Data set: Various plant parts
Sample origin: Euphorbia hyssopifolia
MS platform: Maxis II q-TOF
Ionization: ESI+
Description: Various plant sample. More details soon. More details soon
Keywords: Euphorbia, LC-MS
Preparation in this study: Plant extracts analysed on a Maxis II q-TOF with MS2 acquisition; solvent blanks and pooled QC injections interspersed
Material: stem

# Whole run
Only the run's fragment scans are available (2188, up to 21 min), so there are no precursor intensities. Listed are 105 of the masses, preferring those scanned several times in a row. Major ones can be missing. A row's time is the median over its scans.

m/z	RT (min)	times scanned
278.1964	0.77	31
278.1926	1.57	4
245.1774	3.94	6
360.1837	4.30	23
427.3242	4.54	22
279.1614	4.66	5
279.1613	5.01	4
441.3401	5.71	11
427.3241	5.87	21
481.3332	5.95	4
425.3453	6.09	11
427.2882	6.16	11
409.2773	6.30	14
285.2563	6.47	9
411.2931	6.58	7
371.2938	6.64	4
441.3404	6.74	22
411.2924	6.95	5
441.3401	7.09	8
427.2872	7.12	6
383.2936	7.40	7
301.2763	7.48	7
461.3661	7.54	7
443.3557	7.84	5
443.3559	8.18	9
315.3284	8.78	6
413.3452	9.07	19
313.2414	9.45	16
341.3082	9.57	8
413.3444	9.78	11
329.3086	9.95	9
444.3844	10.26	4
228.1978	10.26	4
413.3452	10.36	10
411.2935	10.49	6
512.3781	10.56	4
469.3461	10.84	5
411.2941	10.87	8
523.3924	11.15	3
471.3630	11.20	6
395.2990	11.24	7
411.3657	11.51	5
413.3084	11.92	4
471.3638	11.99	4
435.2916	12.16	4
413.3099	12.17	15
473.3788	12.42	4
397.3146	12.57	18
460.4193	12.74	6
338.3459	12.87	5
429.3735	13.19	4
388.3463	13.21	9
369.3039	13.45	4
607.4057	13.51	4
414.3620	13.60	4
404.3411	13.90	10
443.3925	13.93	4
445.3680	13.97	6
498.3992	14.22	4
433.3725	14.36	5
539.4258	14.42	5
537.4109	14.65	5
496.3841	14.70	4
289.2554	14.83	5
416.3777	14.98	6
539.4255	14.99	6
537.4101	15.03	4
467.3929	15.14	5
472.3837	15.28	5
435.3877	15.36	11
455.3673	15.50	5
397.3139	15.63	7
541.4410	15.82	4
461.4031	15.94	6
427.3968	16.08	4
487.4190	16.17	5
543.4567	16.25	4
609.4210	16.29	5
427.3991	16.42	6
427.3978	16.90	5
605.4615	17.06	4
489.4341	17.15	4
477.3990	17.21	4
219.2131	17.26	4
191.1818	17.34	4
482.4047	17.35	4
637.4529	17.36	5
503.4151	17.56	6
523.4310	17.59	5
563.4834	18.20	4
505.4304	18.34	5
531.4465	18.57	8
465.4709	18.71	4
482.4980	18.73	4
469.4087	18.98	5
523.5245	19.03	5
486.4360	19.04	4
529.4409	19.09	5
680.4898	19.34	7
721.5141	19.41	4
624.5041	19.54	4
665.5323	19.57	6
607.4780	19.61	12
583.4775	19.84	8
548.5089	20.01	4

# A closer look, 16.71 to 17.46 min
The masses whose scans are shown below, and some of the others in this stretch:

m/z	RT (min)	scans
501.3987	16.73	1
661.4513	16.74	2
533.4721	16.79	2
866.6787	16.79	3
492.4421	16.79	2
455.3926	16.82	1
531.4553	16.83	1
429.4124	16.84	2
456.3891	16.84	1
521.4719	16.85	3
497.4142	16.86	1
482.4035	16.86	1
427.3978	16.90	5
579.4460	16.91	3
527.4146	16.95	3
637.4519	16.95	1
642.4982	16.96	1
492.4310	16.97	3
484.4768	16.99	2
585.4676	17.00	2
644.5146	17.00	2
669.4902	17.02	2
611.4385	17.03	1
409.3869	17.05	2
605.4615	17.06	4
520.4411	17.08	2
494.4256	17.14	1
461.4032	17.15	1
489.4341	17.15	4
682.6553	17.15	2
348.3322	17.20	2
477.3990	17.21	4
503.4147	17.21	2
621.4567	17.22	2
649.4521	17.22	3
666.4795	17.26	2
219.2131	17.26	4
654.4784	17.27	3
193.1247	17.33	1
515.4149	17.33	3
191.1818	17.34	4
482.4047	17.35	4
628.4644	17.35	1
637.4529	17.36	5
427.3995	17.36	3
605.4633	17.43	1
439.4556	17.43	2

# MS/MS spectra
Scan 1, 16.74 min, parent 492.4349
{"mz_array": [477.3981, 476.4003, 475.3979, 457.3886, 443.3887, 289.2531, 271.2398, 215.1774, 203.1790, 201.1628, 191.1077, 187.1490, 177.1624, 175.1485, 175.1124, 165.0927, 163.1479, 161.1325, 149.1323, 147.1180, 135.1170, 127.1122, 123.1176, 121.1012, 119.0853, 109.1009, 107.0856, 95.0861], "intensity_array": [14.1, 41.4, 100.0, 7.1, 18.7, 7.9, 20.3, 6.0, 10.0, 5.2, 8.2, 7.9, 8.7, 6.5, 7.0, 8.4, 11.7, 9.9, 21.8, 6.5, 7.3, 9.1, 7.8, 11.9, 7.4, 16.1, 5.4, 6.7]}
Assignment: Fragments with one fitting formula: 95.0861 C7H11+.

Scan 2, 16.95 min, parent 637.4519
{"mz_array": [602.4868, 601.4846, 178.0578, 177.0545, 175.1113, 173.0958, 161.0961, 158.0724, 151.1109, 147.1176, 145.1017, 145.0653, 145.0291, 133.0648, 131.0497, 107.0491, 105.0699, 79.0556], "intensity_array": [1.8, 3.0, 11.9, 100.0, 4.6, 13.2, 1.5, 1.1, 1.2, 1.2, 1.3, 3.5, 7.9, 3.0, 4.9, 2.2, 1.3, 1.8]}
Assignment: Peaks explained: 177.0545 C10H9O3+, 173.0958 C12H13O+, 145.0291 C9H5O2+, 131.0497 C9H7O+. Best ion formula, uncertain: C40H61O6+. Estimated probability 0.71.

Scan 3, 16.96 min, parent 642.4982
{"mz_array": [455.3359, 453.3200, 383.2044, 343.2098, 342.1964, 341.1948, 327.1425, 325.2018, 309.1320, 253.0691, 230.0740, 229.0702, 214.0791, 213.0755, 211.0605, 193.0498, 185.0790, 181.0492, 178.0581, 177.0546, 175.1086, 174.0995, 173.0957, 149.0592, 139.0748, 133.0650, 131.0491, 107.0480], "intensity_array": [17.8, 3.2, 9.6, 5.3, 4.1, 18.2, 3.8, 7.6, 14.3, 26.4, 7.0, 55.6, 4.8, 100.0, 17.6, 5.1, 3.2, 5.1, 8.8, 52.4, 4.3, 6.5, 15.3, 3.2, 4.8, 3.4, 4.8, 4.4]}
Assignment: C36H68NO8+; most likely C36H64O8 as [M+NH4]+. No structure assigned. This scan alone may not settle the call. Estimated probability 0.76.

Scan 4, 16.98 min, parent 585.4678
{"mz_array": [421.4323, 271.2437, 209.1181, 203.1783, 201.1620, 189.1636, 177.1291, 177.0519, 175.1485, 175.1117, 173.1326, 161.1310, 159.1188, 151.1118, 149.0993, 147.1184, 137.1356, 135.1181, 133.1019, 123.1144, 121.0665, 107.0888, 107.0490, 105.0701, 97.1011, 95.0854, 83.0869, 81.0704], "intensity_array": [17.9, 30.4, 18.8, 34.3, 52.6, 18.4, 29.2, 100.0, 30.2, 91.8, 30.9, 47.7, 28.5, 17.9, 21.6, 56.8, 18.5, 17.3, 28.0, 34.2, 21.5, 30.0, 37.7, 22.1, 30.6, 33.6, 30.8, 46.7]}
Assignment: Fragments with one fitting formula: 135.1181 C10H15+, 97.1011 C7H13+, 83.0869 C6H11+.

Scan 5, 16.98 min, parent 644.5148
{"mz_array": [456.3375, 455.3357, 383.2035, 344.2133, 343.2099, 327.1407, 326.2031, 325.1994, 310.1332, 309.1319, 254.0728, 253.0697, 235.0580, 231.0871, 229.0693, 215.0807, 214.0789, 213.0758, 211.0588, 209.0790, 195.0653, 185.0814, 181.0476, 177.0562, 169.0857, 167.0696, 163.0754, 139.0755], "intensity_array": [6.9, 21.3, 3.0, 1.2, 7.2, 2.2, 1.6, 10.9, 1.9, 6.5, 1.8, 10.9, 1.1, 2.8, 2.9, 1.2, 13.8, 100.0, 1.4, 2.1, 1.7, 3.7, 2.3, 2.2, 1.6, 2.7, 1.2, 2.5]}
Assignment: Best ion formula, uncertain: C36H70NO8+. This scan alone may not settle the call. Estimated probability 0.72.

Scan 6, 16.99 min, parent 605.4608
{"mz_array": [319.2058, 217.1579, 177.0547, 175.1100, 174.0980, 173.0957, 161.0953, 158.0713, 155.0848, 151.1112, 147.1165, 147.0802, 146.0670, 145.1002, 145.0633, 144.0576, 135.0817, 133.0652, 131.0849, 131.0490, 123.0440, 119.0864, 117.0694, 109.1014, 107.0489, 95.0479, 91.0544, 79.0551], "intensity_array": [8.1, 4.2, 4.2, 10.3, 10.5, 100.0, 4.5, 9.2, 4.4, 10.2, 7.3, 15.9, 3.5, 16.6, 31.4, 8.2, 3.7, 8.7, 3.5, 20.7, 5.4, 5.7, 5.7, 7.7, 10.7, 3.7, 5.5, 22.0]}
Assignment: Assigned ions: 173.0957 C12H13O+, 145.0633 C10H9O+, 131.0490 C9H7O+, 79.0551 C6H7+. Best ion formula, uncertain: C40H61O4+. Estimated probability 0.61.

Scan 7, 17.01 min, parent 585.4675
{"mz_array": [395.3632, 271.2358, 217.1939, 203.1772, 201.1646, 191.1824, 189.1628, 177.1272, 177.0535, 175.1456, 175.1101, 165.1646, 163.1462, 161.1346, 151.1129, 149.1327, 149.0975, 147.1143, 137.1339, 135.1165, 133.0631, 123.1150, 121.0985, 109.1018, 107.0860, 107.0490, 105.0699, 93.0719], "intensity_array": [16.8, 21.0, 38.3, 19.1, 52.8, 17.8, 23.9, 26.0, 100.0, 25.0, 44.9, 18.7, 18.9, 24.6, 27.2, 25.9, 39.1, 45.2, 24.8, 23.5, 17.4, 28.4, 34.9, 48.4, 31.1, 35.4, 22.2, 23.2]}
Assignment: Fragments with one fitting formula: 165.1646 C12H21+, 137.1339 C10H17+, 109.1018 C8H13+.

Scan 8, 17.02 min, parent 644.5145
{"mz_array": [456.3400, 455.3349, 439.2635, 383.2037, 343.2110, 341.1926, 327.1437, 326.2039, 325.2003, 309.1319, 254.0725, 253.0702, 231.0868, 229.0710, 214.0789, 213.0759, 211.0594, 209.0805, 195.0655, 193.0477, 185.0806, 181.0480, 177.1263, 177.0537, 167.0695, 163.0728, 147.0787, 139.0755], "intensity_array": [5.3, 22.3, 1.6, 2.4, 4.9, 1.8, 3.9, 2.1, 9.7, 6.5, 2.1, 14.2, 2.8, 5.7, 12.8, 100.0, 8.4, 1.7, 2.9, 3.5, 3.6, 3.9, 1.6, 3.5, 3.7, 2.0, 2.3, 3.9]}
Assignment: Assigned product ions: 455.3349 C26H47O6+, 325.2003 C18H29O5+, 309.1319 C16H21O6+, 253.0702 C12H13O6+, 213.0759 C10H13O5+, 211.0594 C10H11O5+. Best ion formula, uncertain: C36H70NO8+. Estimated probability 0.63.

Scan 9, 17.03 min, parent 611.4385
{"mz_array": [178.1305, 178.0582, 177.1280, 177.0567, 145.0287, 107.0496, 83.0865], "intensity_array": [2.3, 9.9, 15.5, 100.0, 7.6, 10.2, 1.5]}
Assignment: Best ion formula, uncertain: C40H60NaO3+. This ion alone may not settle the call. Estimated probability 0.65.

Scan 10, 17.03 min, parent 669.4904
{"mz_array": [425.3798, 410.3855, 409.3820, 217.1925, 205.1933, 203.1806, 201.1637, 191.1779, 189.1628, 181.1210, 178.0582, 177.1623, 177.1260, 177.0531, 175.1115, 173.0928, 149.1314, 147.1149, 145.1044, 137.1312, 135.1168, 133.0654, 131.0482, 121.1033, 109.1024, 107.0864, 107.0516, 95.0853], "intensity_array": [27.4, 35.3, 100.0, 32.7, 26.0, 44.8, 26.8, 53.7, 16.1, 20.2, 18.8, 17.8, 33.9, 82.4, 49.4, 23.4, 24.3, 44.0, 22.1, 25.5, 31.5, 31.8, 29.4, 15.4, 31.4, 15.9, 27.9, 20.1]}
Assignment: Fragments with one fitting formula: 109.1024 C8H13+, 107.0864 C8H11+.

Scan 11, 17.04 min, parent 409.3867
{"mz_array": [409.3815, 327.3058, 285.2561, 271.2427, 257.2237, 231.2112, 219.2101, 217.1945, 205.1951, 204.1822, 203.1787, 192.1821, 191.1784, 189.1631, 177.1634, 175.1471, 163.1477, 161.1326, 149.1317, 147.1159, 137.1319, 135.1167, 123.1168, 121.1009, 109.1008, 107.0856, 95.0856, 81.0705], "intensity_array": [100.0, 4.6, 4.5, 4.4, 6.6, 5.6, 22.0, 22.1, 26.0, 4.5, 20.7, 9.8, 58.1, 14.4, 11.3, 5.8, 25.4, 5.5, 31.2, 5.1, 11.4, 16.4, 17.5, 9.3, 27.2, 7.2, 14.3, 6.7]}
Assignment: The ion is C30H49+. This scan alone may not settle the call. Estimated probability 0.91.

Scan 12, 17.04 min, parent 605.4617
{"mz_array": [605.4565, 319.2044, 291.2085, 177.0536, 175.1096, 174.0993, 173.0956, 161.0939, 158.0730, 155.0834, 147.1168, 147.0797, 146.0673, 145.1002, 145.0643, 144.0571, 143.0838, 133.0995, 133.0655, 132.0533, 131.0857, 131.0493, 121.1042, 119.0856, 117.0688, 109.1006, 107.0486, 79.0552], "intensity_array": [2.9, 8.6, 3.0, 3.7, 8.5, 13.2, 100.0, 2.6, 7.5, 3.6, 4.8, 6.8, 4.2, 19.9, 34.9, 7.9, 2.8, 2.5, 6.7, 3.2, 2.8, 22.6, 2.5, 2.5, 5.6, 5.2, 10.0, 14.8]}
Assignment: Peaks explained: 173.0956 C12H13O+, 145.1002 C11H13+, 145.0643 C10H9O+, 131.0493 C9H7O+, 107.0486 C7H7O+, 79.0552 C6H7+. Best ion formula, uncertain: C40H61O4+. Estimated probability 0.61.

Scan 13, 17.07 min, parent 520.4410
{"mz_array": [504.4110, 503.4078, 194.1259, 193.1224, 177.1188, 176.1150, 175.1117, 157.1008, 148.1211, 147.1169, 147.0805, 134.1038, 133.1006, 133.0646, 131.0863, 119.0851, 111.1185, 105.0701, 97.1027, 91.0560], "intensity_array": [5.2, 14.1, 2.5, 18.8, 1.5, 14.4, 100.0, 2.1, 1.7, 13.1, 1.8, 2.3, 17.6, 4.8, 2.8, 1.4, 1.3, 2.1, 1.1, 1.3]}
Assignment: Assigned product ions: 503.4078 C32H55O4+, 193.1224 C12H17O2+, 175.1117 C12H15O+, 133.1006 C10H13+, 133.0646 C9H9O+. C32H58NO4+; most likely C32H54O4 as [M+NH4]+. No structure assigned. Estimated probability 0.81.

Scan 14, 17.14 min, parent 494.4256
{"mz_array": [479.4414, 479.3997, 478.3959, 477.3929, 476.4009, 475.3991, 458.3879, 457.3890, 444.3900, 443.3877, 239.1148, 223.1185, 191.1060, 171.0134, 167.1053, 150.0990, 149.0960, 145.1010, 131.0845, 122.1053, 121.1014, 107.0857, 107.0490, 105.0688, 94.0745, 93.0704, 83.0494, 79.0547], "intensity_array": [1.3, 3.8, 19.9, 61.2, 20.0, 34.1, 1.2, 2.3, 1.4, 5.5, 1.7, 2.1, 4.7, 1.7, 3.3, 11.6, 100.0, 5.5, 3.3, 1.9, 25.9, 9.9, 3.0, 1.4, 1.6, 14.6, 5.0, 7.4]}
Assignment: Fragments with one fitting formula: 93.0704 C7H9+. Tentative formulas, best first: C30H56NO4+ 0.10.

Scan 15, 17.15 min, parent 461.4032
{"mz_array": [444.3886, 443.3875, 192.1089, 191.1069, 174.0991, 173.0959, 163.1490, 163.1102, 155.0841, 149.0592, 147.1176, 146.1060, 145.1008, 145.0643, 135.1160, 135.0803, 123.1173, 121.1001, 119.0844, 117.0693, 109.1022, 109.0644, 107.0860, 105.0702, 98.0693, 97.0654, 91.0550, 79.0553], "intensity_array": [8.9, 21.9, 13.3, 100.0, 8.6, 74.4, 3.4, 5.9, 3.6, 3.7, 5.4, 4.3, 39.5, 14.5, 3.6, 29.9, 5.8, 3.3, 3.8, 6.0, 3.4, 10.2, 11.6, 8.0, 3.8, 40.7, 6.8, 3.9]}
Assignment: Best ion formula, uncertain: C30H53O3+. This scan alone may not settle the call. Estimated probability 0.74.

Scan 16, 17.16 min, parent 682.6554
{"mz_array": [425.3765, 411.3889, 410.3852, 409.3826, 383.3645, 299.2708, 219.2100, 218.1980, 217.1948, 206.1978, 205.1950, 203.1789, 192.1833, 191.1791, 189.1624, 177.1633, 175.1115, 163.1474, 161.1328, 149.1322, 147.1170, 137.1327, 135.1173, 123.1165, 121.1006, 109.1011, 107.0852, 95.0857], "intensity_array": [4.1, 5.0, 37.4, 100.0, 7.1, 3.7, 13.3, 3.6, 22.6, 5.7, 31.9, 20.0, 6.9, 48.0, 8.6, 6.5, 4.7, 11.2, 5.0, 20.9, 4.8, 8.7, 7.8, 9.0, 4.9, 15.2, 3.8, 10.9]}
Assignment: Peaks explained: 409.3826 C30H49+, 191.1791 C14H23+. C46H84NO2+; most likely C46H80O2 as [M+NH4]+. No structure assigned. Estimated probability 0.93.

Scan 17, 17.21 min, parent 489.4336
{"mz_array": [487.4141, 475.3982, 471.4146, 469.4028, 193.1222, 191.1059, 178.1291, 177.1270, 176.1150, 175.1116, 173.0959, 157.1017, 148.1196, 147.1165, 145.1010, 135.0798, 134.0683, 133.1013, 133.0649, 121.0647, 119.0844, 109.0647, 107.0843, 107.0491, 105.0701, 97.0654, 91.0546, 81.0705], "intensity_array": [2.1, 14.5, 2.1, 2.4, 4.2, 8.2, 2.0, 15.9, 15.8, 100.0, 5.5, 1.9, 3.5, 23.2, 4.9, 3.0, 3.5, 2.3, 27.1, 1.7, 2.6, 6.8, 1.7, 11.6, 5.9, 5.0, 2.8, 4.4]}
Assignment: Assigned ions: 191.1059 C12H15O2+, 177.1270 C12H17O+, 175.1116 C12H15O+, 133.0649 C9H9O+, 109.0647 C7H9O+, 107.0491 C7H7O+. Best ion formula, uncertain: C32H57O3+. Estimated probability 0.65.

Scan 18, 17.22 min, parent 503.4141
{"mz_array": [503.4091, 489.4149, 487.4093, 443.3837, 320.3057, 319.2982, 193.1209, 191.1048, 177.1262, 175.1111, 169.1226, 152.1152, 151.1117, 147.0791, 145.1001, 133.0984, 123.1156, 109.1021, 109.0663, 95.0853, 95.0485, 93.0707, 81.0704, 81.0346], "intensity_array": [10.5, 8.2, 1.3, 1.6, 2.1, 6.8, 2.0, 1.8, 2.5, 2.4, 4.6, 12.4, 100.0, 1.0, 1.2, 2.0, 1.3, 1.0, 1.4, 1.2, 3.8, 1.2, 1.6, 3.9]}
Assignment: Tentative formulas, best first: C32H55O4+ 0.13.

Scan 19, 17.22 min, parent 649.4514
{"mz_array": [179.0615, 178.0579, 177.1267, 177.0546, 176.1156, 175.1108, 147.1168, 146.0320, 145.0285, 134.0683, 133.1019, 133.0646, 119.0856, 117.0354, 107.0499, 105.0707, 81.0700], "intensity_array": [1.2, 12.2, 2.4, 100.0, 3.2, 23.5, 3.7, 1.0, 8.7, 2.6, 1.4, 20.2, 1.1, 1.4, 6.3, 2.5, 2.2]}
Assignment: Fragment formulas: 177.0546 C10H9O3+, 175.1108 C12H15O+. Best ion formula, uncertain: C41H61O6+. Estimated probability 0.71.

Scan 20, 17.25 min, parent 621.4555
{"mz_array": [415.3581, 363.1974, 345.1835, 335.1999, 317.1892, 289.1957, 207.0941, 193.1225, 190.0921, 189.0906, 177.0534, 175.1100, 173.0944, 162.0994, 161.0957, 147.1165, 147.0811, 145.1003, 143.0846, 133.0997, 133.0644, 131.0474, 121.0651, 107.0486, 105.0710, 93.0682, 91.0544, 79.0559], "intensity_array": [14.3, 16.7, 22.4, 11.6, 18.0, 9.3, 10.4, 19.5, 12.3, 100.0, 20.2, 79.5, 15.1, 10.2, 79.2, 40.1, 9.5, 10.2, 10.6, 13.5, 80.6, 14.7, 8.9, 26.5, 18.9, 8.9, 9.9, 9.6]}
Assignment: Fragments with one fitting formula: 79.0559 C6H7+.

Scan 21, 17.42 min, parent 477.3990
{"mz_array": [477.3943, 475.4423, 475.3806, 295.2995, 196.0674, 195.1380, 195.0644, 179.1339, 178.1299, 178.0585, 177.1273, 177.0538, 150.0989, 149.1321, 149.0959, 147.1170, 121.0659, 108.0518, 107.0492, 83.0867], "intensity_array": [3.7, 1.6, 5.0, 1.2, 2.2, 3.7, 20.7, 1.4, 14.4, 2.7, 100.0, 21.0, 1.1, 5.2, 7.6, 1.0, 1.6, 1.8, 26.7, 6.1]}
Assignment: Peaks explained: 195.0644 C10H11O4+, 177.1273 C12H17O+, 177.0538 C10H9O3+, 107.0492 C7H7O+. Best ion formula, uncertain: C30H53O4+. Estimated probability 0.61.

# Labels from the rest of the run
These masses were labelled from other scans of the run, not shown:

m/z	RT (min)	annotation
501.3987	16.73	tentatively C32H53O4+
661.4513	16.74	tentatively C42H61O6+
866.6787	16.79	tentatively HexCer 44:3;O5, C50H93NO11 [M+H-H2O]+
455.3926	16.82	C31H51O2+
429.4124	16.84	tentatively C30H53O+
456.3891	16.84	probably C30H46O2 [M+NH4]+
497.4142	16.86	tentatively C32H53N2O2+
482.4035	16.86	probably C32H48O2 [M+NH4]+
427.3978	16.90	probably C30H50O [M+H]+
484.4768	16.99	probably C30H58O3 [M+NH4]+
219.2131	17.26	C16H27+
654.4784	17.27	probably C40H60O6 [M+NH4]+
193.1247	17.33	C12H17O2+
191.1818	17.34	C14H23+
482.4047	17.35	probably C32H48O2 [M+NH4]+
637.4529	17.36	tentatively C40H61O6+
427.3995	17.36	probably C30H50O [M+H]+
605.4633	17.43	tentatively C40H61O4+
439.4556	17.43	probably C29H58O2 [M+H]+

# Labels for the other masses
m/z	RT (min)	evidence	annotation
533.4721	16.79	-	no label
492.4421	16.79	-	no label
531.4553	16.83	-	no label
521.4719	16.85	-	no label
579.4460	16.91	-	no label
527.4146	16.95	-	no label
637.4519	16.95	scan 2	tentatively C40H61O6+
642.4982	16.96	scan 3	probably C36H64O8 [M+NH4]+
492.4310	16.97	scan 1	no label
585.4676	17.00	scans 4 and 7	no label
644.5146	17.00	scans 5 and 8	tentatively C36H70NO8+
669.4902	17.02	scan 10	no label
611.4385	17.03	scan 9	tentatively C40H60NaO3+
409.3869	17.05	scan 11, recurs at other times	probably C30H49+ (perhaps background, or a peak's tail)
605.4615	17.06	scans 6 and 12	tentatively C40H61O4+
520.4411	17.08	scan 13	probably C32H54O4 [M+NH4]+
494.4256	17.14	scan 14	no label
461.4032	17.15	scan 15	tentatively C30H53O3+
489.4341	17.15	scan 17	tentatively C32H57O3+
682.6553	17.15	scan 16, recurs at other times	probably C46H80O2 [M+NH4]+ (perhaps background, or a peak's tail)
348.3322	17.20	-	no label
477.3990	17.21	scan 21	tentatively C30H53O4+
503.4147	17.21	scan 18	no label
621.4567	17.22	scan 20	no label
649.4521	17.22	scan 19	tentatively C41H61O6+
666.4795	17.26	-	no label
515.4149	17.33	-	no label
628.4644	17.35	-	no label